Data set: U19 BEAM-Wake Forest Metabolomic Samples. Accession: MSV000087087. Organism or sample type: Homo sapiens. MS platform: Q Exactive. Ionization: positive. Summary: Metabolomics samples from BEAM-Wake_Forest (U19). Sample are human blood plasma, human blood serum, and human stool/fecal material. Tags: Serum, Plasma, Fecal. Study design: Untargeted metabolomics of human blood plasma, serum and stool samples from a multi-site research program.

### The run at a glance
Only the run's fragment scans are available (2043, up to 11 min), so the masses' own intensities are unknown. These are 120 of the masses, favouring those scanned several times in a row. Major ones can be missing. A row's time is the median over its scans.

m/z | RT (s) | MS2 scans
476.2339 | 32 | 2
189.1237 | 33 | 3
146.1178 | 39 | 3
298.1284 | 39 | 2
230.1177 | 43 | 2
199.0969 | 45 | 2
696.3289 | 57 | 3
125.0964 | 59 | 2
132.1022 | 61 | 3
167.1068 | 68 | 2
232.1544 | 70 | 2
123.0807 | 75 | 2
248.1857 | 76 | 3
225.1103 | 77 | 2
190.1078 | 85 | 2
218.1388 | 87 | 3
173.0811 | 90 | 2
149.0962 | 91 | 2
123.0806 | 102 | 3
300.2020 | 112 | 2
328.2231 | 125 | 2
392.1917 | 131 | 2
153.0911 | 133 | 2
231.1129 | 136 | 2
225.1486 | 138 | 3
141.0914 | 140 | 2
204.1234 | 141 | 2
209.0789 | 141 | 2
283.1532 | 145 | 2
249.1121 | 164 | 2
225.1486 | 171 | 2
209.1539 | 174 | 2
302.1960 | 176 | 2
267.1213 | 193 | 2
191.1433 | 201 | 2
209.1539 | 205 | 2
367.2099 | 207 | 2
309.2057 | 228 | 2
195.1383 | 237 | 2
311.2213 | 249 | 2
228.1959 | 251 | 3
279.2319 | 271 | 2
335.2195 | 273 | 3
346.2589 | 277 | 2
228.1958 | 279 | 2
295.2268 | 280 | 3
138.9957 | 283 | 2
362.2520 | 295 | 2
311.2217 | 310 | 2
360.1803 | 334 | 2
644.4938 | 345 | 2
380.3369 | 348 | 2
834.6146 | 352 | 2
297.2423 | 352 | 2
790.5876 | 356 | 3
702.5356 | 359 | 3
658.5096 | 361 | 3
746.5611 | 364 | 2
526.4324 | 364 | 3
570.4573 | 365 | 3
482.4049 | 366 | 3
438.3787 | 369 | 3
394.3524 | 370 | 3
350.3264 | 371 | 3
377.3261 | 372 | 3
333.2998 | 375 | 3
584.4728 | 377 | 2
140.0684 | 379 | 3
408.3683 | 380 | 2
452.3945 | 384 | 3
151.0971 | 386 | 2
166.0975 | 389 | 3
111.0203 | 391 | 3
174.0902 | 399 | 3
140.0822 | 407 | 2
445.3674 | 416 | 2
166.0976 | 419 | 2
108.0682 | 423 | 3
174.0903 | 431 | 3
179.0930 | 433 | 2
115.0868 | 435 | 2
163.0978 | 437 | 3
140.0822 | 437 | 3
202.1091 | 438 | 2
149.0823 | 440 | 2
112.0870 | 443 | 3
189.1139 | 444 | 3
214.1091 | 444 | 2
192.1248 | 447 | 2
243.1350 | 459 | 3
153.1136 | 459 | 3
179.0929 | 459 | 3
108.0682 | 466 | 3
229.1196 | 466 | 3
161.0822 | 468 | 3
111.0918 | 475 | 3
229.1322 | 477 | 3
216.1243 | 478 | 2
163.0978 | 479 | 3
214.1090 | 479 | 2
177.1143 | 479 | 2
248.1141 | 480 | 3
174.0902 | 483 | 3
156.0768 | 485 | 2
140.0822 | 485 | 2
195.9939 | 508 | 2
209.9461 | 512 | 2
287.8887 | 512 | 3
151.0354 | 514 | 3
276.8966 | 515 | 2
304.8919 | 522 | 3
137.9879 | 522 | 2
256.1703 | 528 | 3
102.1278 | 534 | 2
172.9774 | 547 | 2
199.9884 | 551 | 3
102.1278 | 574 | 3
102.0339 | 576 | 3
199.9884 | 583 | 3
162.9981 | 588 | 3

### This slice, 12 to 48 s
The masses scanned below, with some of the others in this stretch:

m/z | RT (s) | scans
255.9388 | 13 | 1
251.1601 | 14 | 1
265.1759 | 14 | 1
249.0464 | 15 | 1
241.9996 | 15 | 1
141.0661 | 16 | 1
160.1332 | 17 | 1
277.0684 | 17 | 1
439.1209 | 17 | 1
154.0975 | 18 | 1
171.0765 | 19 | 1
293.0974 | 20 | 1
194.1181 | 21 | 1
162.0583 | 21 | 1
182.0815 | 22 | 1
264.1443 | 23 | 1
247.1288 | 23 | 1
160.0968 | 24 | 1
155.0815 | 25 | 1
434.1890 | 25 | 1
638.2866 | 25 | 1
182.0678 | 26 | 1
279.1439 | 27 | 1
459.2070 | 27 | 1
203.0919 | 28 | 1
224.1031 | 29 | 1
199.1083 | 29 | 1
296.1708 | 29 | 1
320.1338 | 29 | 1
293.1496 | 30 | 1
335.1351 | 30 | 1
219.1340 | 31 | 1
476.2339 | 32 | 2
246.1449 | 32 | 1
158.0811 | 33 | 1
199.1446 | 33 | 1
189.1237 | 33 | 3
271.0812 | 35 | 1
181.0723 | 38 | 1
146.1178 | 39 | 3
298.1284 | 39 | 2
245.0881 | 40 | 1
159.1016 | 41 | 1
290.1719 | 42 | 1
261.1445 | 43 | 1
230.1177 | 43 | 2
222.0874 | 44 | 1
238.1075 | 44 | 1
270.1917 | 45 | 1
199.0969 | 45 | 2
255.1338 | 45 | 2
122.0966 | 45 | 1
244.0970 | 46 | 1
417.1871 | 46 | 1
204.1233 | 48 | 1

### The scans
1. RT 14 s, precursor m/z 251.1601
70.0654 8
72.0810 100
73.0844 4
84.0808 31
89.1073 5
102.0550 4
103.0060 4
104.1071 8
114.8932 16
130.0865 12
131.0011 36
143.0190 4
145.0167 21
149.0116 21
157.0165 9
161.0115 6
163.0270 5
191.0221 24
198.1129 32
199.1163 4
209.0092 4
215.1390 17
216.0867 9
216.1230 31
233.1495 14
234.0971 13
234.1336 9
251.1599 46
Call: C10H23N2O5+; most likely C10H22N2O5 as [M+H]+. No structure assigned. Confidence 0.90.
Assigned peaks: 251.1599: C10H23N2O5+ precursor; 234.1336: C10H20NO5+; 233.1495: C10H21N2O4+; 216.1230: C10H18NO4+; 215.1390: C10H19N2O3+; 198.1129: C10H16NO3+; 130.0865: C6H12NO2+; 104.1071: C5H14NO+; 89.1073: C4H13N2+; 84.0808: C5H10N+; 72.0810: C4H10N+; 70.0654: C4H8N+
Structure candidates for C10H22N2O5 [M+H]+, most likely first: NCCCCNCC(=O)C(O)C(O)C(O)CO (in silico) 0.08; NCCCCNCC1(O)OCC(O)C(O)C1O (in silico) 0.05; NCCCCNCC1(O)OC(CO)C(O)C1O (in silico) 0.04; something else 0.83

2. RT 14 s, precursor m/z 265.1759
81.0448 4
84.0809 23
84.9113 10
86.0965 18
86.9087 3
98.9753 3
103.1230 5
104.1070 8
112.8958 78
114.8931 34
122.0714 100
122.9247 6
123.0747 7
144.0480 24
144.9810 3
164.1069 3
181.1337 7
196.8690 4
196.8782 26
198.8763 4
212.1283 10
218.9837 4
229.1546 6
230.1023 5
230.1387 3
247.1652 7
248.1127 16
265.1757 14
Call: Best ion formula, uncertain: C11H25N2O5+. Much of the strong signal is not assigned to this ion.

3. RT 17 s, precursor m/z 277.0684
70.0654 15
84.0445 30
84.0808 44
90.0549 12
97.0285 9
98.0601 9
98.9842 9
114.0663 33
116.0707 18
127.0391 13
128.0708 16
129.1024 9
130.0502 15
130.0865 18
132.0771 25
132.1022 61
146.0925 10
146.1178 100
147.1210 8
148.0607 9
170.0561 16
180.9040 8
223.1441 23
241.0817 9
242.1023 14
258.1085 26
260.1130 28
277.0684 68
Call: Fragments with one fitting formula: 170.0561 C6H8N3O3+, 148.0607 C5H10NO4+, 146.0925 C5H12N3O2+, 132.1022 C6H14NO2+, 130.0865 C6H12NO2+, 130.0502 C5H8NO3+, 129.1024 C6H13N2O+, 128.0708 C6H10NO2+, 127.0391 C6H7O3+, 116.0707 C5H10NO2+, 114.0663 C4H8N3O+, 98.0601 C5H8NO+, 97.0285 C5H5O2+, 90.0549 C3H8NO2+, 84.0808 C5H10N+, 84.0445 C4H6NO+, 70.0654 C4H8N+. Commonly read as 84.0808 (lysine or pipecolate immonium), 84.0445 (glutamate or glutamine fragment), 70.0654 (proline immonium), though other structures fit. Formula: undetermined. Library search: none.

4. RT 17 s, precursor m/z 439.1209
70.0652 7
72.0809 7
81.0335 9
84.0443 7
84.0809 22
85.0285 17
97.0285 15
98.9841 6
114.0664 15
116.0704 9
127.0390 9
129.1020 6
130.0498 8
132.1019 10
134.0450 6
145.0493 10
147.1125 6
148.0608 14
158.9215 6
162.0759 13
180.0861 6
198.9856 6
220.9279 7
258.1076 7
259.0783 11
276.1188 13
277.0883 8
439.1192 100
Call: Formula candidates: C16H19N6O9+ 0.52. Top candidate: [M+H]+ of C16H18N6O9. If C16H19N6O9+: peaks explained: 180.0861 C6H14NO5+, 162.0759 C6H12NO4+, 148.0608 C5H10NO4+, 145.0493 C6H9O4+, 134.0450 C4H8NO4+, 132.1019 C6H14NO2+, 130.0498 C5H8NO3+, 129.1020 C6H13N2O+, 127.0390 C6H7O3+, 116.0704 C5H10NO2+, 114.0664 C4H8N3O+, 97.0285 C5H5O2+, 85.0285 C4H5O2+, 84.0809 C5H10N+, 84.0443 C4H6NO+, 81.0335 C5H5O+, 72.0809 C4H10N+, 70.0652 C4H8N+. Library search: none.

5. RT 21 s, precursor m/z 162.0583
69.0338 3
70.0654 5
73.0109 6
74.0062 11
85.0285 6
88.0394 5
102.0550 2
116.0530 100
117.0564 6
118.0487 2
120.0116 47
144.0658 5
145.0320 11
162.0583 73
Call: [M+H]+ of C6H11NO2S; best candidate, uncertain: S-allyl-L-cysteine, C=CCSCC(N)C(=O)O. Confidence 0.58. Likely class: Carboxylic acids and derivatives.
Assigned peaks: 162.0583: C6H12NO2S+ precursor; 145.0320: C6H9O2S+; 120.0116: C3H6NO2S+; 116.0530: C5H10NS+; 88.0394: C3H6NO2+; 85.0285: C4H5O2+; 74.0062: C2H4NS+; 73.0109: C3H5S+; 70.0654: C4H8N+
Structure candidates for C6H11NO2S [M+H]+, most likely first: S-allyl-L-cysteine, C=CCSCC(N)C(=O)O 0.58; 6-methylthiomorpholine-3-carboxylic acid, CC1CNC(C(=O)O)CS1 0.05; 5-methylthiomorpholine-3-carboxylic acid, CC1CSCC(C(=O)O)N1 0.03; something else 0.34

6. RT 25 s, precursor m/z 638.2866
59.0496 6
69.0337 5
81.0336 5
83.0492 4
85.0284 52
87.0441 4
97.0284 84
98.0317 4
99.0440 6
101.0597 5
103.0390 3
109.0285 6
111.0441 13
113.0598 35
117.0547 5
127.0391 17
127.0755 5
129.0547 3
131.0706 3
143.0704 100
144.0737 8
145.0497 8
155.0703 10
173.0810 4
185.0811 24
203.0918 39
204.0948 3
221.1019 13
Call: C24H48NO18+; most likely C24H44O18 as [M+NH4]+. No structure assigned. Confidence 0.89.
Assigned peaks: 221.1019: C9H17O6+; 203.0918: C9H15O5+; 185.0811: C9H13O4+; 173.0810: C8H13O4+; 155.0703: C8H11O3+; 145.0497: C6H9O4+; 143.0704: C7H11O3+; 127.0755: C7H11O2+; 127.0391: C6H7O3+; 117.0547: C5H9O3+; 113.0598: C6H9O2+; 111.0441: C6H7O2+; 109.0285: C6H5O2+; 101.0597: C5H9O2+; 99.0440: C5H7O2+; 97.0284: C5H5O2+; 85.0284: C4H5O2+; 81.0336: C5H5O+; 69.0337: C4H5O+; 59.0496: C3H7O+

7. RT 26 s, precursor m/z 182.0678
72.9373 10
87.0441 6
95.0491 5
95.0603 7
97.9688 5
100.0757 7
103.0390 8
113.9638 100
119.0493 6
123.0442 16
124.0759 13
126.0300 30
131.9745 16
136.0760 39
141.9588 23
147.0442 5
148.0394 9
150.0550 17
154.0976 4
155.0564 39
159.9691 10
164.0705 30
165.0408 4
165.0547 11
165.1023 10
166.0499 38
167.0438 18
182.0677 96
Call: Best ion formula, uncertain: C6H8N5O2+. This spectrum alone may not be enough to confirm it.

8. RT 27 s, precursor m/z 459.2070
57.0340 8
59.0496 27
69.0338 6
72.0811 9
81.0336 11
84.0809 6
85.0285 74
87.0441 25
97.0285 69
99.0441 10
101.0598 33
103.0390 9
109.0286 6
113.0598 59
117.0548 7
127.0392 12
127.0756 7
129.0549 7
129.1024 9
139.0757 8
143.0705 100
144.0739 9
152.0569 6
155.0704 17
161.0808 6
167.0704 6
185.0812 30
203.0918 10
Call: Best ion formula, uncertain: C18H35O13+. Confidence 0.57.
Assigned peaks: 203.0918: C9H15O5+; 185.0812: C9H13O4+; 167.0704: C9H11O3+; 161.0808: C7H13O4+; 155.0704: C8H11O3+; 143.0705: C7H11O3+; 139.0757: C8H11O2+; 129.0549: C6H9O3+; 127.0756: C7H11O2+; 127.0392: C6H7O3+; 117.0548: C5H9O3+; 113.0598: C6H9O2+; 109.0286: C6H5O2+; 103.0390: C4H7O3+; 101.0598: C5H9O2+; 99.0441: C5H7O2+; 97.0285: C5H5O2+; 87.0441: C4H7O2+; 85.0285: C4H5O2+; 81.0336: C5H5O+; 69.0338: C4H5O+; 59.0496: C3H7O+; 57.0340: C3H5O+

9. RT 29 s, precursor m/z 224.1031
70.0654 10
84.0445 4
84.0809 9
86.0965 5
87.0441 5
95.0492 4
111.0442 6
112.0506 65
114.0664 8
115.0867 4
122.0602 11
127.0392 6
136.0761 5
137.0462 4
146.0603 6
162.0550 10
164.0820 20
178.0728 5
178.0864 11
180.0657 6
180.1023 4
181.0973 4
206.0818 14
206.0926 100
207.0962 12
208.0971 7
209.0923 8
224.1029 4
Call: C10H14N3O3+; most likely C10H13N3O3 as [M+H]+. No structure assigned. Confidence 0.75.
Assigned peaks: 224.1029: C10H14N3O3+ precursor; 206.0926: C10H12N3O2+; 180.0657: C9H10NO3+; 164.0820: C8H10N3O+; 162.0550: C9H8NO2+; 146.0603: C9H8NO+; 136.0761: C8H10NO+; 127.0392: C6H7O3+; 122.0602: C7H8NO+; 115.0867: C5H11N2O+; 114.0664: C4H8N3O+; 112.0506: C4H6N3O+; 111.0442: C6H7O2+; 87.0441: C4H7O2+; 84.0809: C5H10N+; 84.0445: C4H6NO+; 70.0654: C4H8N+

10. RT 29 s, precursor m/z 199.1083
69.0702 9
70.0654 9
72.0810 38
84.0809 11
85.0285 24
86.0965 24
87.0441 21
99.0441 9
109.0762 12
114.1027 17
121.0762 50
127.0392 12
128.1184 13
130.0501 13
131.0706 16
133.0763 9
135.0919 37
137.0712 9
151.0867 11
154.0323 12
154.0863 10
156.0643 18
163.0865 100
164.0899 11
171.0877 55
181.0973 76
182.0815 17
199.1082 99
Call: C9H15N2O3+; most likely C9H14N2O3 as [M+H]+. No structure assigned. Confidence 0.93.
Assigned peaks: 199.1082: C9H15N2O3+ precursor; 182.0815: C9H12NO3+; 181.0973: C9H13N2O2+; 163.0865: C9H11N2O+; 154.0863: C8H12NO2+; 151.0867: C8H11N2O+; 137.0712: C7H9N2O+; 135.0919: C8H11N2+; 133.0763: C8H9N2+; 131.0706: C6H11O3+; 130.0501: C5H8NO3+; 127.0392: C6H7O3+; 121.0762: C7H9N2+; 109.0762: C6H9N2+; 99.0441: C5H7O2+; 87.0441: C4H7O2+; 86.0965: C5H12N+; 85.0285: C4H5O2+; 84.0809: C5H10N+; 72.0810: C4H10N+; 70.0654: C4H8N+; 69.0702: C5H9+
Structure candidates for C9H14N2O3 [M+H]+, most likely first: 2-Methyl-3-(2',3',4'-trihydroxybutyl)pyrazine, Cc1nccnc1CC(O)C(O)CO 0.36; 4-(6-methylpyrazin-2-yl)butane-1,2,3-triol, Cc1cncc(CC(O)C(O)CO)n1 0.13; something else 0.51

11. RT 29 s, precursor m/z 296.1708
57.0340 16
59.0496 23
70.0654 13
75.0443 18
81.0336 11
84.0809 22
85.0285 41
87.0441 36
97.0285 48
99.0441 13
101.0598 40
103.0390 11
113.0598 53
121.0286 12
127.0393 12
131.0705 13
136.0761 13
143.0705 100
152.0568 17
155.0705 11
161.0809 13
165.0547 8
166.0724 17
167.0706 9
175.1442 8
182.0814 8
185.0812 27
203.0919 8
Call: Ion formula C12H26NO7+; adduct and structure open. Confidence 0.93.
Assigned peaks: 203.0919: C9H15O5+; 185.0812: C9H13O4+; 182.0814: C9H12NO3+; 167.0706: C9H11O3+; 165.0547: C9H9O3+; 161.0809: C7H13O4+; 155.0705: C8H11O3+; 143.0705: C7H11O3+; 131.0705: C6H11O3+; 127.0393: C6H7O3+; 121.0286: C7H5O2+; 113.0598: C6H9O2+; 103.0390: C4H7O3+; 101.0598: C5H9O2+; 99.0441: C5H7O2+; 97.0285: C5H5O2+; 87.0441: C4H7O2+; 85.0285: C4H5O2+; 81.0336: C5H5O+; 75.0443: C3H7O2+; 59.0496: C3H7O+; 57.0340: C3H5O+

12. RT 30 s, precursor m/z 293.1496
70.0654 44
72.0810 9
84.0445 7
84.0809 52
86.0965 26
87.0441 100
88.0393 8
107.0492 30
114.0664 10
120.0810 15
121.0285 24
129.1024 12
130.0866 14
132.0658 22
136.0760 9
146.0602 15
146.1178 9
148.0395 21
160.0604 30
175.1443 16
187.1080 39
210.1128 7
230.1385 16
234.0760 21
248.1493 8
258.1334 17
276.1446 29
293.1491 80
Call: C15H21N2O4+; most likely C15H20N2O4 as [M+H]+. No structure assigned. Confidence 0.75.
Assigned peaks: 293.1491: C15H21N2O4+ precursor; 234.0760: C12H12NO4+; 210.1128: C11H16NO3+; 187.1080: C8H15N2O3+; 160.0604: C6H10NO4+; 148.0395: C8H6NO2+; 146.1178: C7H16NO2+; 146.0602: C9H8NO+; 136.0760: C8H10NO+; 132.0658: C5H10NO3+; 130.0866: C6H12NO2+; 129.1024: C6H13N2O+; 121.0285: C7H5O2+; 120.0810: C8H10N+; 107.0492: C7H7O+; 88.0393: C3H6NO2+; 87.0441: C4H7O2+; 86.0965: C5H12N+; 84.0809: C5H10N+; 84.0445: C4H6NO+; 72.0810: C4H10N+; 70.0654: C4H8N+

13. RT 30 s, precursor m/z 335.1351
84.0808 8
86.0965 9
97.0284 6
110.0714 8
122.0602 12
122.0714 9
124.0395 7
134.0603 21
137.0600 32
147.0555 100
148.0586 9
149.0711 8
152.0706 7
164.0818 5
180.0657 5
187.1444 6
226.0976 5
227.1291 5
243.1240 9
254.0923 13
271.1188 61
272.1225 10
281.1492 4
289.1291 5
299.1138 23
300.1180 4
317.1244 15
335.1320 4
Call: C15H19N4O5+; most likely C15H18N4O5 as [M+H]+. No structure assigned. Confidence 0.72. Likely class: Carboxylic acids and derivatives.
Assigned peaks: 335.1320: C15H19N4O5+ precursor; 317.1244: C15H17N4O4+; 299.1138: C15H15N4O3+; 289.1291: C14H17N4O3+; 271.1188: C14H15N4O2+; 254.0923: C14H12N3O2+; 243.1240: C13H15N4O+; 227.1291: C13H15N4+; 226.0976: C13H12N3O+; 180.0657: C9H10NO3+; 164.0818: C8H10N3O+; 152.0706: C8H10NO2+; 149.0711: C8H9N2O+; 147.0555: C8H7N2O+; 137.0600: C8H9O2+; 134.0603: C8H8NO+; 124.0395: C6H6NO2+; 122.0714: C6H8N3+; 122.0602: C7H8NO+; 110.0714: C5H8N3+; 97.0284: C5H5O2+; 86.0965: C5H12N+; 84.0808: C5H10N+
Structure candidates for C15H18N4O5 [M+H]+, most likely first: O=Cc1ccc(CO)n1CCC(=O)NC(Cc1cnc[nH]1)C(=O)O (in silico) 0.12; Cc1ncc(CC(=O)NC(Cc2cnc[nH]2)C(=O)O)c(CO)c1O (in silico) 0.05; something else 0.83

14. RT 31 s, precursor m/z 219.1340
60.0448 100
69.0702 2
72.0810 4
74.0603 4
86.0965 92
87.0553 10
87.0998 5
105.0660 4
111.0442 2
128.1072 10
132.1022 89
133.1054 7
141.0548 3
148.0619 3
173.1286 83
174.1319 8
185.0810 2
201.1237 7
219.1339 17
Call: Level 2: Serylleucine | C9H18N2O4 | [M+H]+ | CC(C)CC(NC(=O)C(N)CO)C(=O)O The spectrum does not separate it from Ser-Ile (CCC(C)C(NC(=O)C(N)CO)C(=O)O).
Assigned peaks: 219.1339: C9H19N2O4+ precursor; 201.1237: C9H17N2O3+; 173.1286: C8H17N2O2+; 132.1022: C6H14NO2+; 128.1072: C7H14NO+; 105.0660: C3H9N2O2+; 87.0553: C3H7N2O+; 86.0965: C5H12N+; 74.0603: C3H8NO+; 72.0810: C4H10N+; 69.0702: C5H9+; 60.0448: C2H6NO+

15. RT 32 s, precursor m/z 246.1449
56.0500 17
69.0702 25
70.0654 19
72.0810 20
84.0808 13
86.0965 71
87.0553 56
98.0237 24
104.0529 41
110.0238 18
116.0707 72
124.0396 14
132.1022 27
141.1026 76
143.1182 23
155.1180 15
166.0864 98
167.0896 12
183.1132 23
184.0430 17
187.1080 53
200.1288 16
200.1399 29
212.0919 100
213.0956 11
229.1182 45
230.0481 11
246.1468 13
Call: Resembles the [M+H]+ spectrum of aspartylleucine (CC(C)CC(NC(=O)C(N)CC(=O)O)C(=O)O, m/z 247.1288); the precursor differs by +HN -O. So [M+H]+ of C10H19N3O4. The formula is firmer than the structure.
Assigned peaks: 246.1468: C10H20N3O4+ precursor; 229.1182: C10H17N2O4+; 200.1399: C9H18N3O2+; 187.1080: C8H15N2O3+; 183.1132: C9H15N2O2+; 166.0864: C9H12NO2+; 155.1180: C8H15N2O+; 143.1182: C7H15N2O+; 141.1026: C7H13N2O+; 132.1022: C6H14NO2+; 124.0396: C6H6NO2+; 116.0707: C5H10NO2+; 110.0238: C5H4NO2+; 98.0237: C4H4NO2+; 87.0553: C3H7N2O+; 86.0965: C5H12N+; 84.0808: C5H10N+; 72.0810: C4H10N+; 70.0654: C4H8N+; 69.0702: C5H9+; 56.0500: C3H6N+

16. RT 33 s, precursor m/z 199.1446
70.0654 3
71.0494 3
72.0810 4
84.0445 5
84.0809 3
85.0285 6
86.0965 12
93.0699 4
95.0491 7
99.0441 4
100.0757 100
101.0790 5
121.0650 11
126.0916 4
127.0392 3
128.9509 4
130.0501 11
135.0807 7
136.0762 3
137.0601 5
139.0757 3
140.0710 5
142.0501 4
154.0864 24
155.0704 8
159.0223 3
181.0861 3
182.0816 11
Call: Best ion formula, uncertain: C10H19N2O2+. Confidence 0.56.
Assigned peaks: 154.0864: C8H12NO2+; 140.0710: C7H10NO2+; 135.0807: C9H11O+; 121.0650: C8H9O+; 100.0757: C5H10NO+; 99.0441: C5H7O2+; 95.0491: C6H7O+; 86.0965: C5H12N+; 85.0285: C4H5O2+; 84.0445: C4H6NO+; 72.0810: C4H10N+

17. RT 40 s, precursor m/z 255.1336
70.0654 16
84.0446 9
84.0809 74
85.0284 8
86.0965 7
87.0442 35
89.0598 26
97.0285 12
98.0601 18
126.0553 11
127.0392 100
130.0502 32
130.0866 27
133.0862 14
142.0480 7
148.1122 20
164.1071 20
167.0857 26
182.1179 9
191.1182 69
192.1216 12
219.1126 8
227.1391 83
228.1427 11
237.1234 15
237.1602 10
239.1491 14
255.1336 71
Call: Ion formula C12H19N2O4+; adduct and structure open. Confidence 0.96.
Assigned peaks: 255.1336: C12H19N2O4+ precursor; 237.1234: C12H17N2O3+; 227.1391: C11H19N2O3+; 219.1126: C12H15N2O2+; 191.1182: C11H15N2O+; 182.1179: C10H16NO2+; 164.1071: C10H14NO+; 148.1122: C10H14N+; 133.0862: C6H13O3+; 130.0866: C6H12NO2+; 130.0502: C5H8NO3+; 127.0392: C6H7O3+; 126.0553: C6H8NO2+; 98.0601: C5H8NO+; 97.0285: C5H5O2+; 89.0598: C4H9O2+; 87.0442: C4H7O2+; 86.0965: C5H12N+; 85.0284: C4H5O2+; 84.0809: C5H10N+; 84.0446: C4H6NO+; 70.0654: C4H8N+

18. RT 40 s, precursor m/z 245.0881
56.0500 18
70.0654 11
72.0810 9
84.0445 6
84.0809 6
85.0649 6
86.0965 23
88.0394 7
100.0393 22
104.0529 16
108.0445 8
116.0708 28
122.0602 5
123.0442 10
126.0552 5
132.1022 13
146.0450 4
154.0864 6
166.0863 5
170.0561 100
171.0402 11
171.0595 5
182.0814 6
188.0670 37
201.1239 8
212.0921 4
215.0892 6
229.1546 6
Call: Precursor loses C2H5NO2 to 170.0561. Formula candidates: C8H13N4O5+ 0.60. Top candidate: [M+H]+ of C8H12N4O5. If C8H13N4O5+: assigned ions: 188.0670 C6H10N3O4+, 171.0402 C6H7N2O4+, 170.0561 C6H8N3O3+, 146.0450 C5H8NO4+, 126.0552 C6H8NO2+, 122.0602 C7H8NO+, 116.0708 C5H10NO2+, 108.0445 C6H6NO+, 100.0393 C4H6NO2+, 88.0394 C3H6NO2+, 86.0965 C5H12N+, 85.0649 C5H9O+, 84.0809 C5H10N+, 84.0445 C4H6NO+, 72.0810 C4H10N+, 70.0654 C4H8N+, 56.0500 C3H6N+. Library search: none.

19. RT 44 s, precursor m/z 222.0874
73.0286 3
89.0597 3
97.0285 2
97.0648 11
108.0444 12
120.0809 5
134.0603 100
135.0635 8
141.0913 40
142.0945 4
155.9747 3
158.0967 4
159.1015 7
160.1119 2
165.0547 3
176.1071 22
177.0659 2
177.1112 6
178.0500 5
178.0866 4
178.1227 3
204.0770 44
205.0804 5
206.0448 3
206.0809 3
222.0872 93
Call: Best ion formula, uncertain: C10H12N3O3+. Confidence 0.78.
Assigned peaks: 222.0872: C10H12N3O3+ precursor; 204.0770: C10H10N3O2+; 178.0500: C9H8NO3+; 134.0603: C8H8NO+; 120.0809: C8H10N+; 108.0444: C6H6NO+; 97.0648: C6H9O+

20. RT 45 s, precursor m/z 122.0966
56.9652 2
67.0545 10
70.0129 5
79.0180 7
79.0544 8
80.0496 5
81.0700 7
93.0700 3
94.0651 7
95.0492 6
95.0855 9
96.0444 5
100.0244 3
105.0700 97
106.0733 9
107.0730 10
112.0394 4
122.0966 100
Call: Ion formula C8H12N+; adduct and structure open. Confidence 1.00.
Assigned peaks: 122.0966: C8H12N+ precursor; 105.0700: C8H9+; 95.0855: C7H11+; 94.0651: C6H8N+; 81.0700: C6H9+; 80.0496: C5H6N+; 79.0544: C6H7+; 67.0545: C5H7+

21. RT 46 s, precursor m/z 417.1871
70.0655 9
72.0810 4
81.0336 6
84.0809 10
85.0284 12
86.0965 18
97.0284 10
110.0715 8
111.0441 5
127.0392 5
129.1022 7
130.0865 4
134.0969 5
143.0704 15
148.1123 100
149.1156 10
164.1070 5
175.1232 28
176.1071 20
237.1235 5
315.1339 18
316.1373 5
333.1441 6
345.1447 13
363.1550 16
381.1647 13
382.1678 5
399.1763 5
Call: Precursor loses 3 H2O to 363.1550. Formula candidates: C18H29N2O9+ 0.71. Top candidate: [M+H]+ of C18H28N2O9. If C18H29N2O9+: fragments: 399.1763 C18H27N2O8+, 363.1550 C18H23N2O6+, 345.1447 C18H21N2O5+, 333.1441 C17H21N2O5+, 315.1339 C17H19N2O4+, 237.1235 C12H17N2O3+, 176.1071 C11H14NO+, 175.1232 C11H15N2+, 164.1070 C10H14NO+, 148.1123 C10H14N+, 143.0704 C7H11O3+, 134.0969 C9H12N+, 130.0865 C6H12NO2+, 129.1022 C6H13N2O+, 127.0392 C6H7O3+, 111.0441 C6H7O2+, 97.0284 C5H5O2+, 86.0965 C5H12N+, 85.0284 C4H5O2+, 84.0809 C5H10N+, 81.0336 C5H5O+, 72.0810 C4H10N+, 70.0655 C4H8N+. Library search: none.

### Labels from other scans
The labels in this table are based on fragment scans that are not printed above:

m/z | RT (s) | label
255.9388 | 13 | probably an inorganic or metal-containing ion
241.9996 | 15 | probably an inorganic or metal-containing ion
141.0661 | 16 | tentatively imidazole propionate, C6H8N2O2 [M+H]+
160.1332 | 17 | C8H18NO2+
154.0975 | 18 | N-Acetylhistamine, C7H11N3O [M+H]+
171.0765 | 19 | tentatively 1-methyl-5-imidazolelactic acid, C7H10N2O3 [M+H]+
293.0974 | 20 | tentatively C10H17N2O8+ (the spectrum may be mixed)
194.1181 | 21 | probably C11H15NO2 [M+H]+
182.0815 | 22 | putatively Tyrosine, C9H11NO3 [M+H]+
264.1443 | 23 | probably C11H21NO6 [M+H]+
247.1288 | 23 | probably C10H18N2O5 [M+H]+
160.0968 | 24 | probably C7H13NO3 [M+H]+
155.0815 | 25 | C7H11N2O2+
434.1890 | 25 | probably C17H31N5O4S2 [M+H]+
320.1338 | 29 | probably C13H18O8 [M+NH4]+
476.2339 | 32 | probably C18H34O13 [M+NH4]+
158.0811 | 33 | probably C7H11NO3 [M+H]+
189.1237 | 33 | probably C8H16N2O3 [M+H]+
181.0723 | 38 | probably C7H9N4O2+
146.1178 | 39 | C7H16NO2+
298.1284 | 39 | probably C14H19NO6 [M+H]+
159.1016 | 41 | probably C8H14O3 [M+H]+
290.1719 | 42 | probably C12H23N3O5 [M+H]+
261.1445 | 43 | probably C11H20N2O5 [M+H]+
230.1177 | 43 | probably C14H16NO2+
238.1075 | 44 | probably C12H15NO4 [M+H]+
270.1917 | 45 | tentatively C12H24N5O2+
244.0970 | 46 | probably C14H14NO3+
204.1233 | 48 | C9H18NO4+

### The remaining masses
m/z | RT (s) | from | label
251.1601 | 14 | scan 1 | probably C10H22N2O5 [M+H]+
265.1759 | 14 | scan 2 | tentatively C11H25N2O5+ (the spectrum may be mixed)
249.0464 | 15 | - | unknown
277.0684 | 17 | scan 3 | unknown
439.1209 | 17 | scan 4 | unknown
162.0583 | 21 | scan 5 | tentatively S-allyl-L-cysteine, C6H11NO2S [M+H]+
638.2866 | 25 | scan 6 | probably C24H44O18 [M+NH4]+
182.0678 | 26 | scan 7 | tentatively C6H8N5O2+
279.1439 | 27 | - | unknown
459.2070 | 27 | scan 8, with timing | probably [M+H]+ of the molecule that gives 476.2339 (C18H34O13)
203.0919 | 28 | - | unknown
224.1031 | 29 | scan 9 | probably C10H13N3O3 [M+H]+
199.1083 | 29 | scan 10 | probably C9H14N2O3 [M+H]+
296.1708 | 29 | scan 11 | C12H26NO7+
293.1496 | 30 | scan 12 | probably C15H20N2O4 [M+H]+
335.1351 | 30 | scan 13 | probably C15H18N4O5 [M+H]+
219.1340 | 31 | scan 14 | putatively Serylleucine or an isomer, C9H18N2O4 [M+H]+
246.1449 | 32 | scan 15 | probably C10H19N3O4 [M+H]+
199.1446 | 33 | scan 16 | tentatively C10H19N2O2+
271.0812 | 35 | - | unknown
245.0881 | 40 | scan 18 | unknown
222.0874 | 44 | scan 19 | tentatively C10H12N3O3+
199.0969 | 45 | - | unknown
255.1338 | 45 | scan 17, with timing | probably [M+NH4]+ of the molecule that gives 238.1075 (C12H15NO4)
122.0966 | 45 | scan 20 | C8H12N+
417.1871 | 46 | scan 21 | unknown

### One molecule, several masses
- At 32 s, 2 masses probably come from one molecule, C18H34O13: 476.2339 [M+NH4]+ and 459.2070 [M+H]+.
- At 44 s, 2 masses probably come from one molecule, C12H15NO4: 238.1075 [M+H]+ and 255.1338 [M+NH4]+.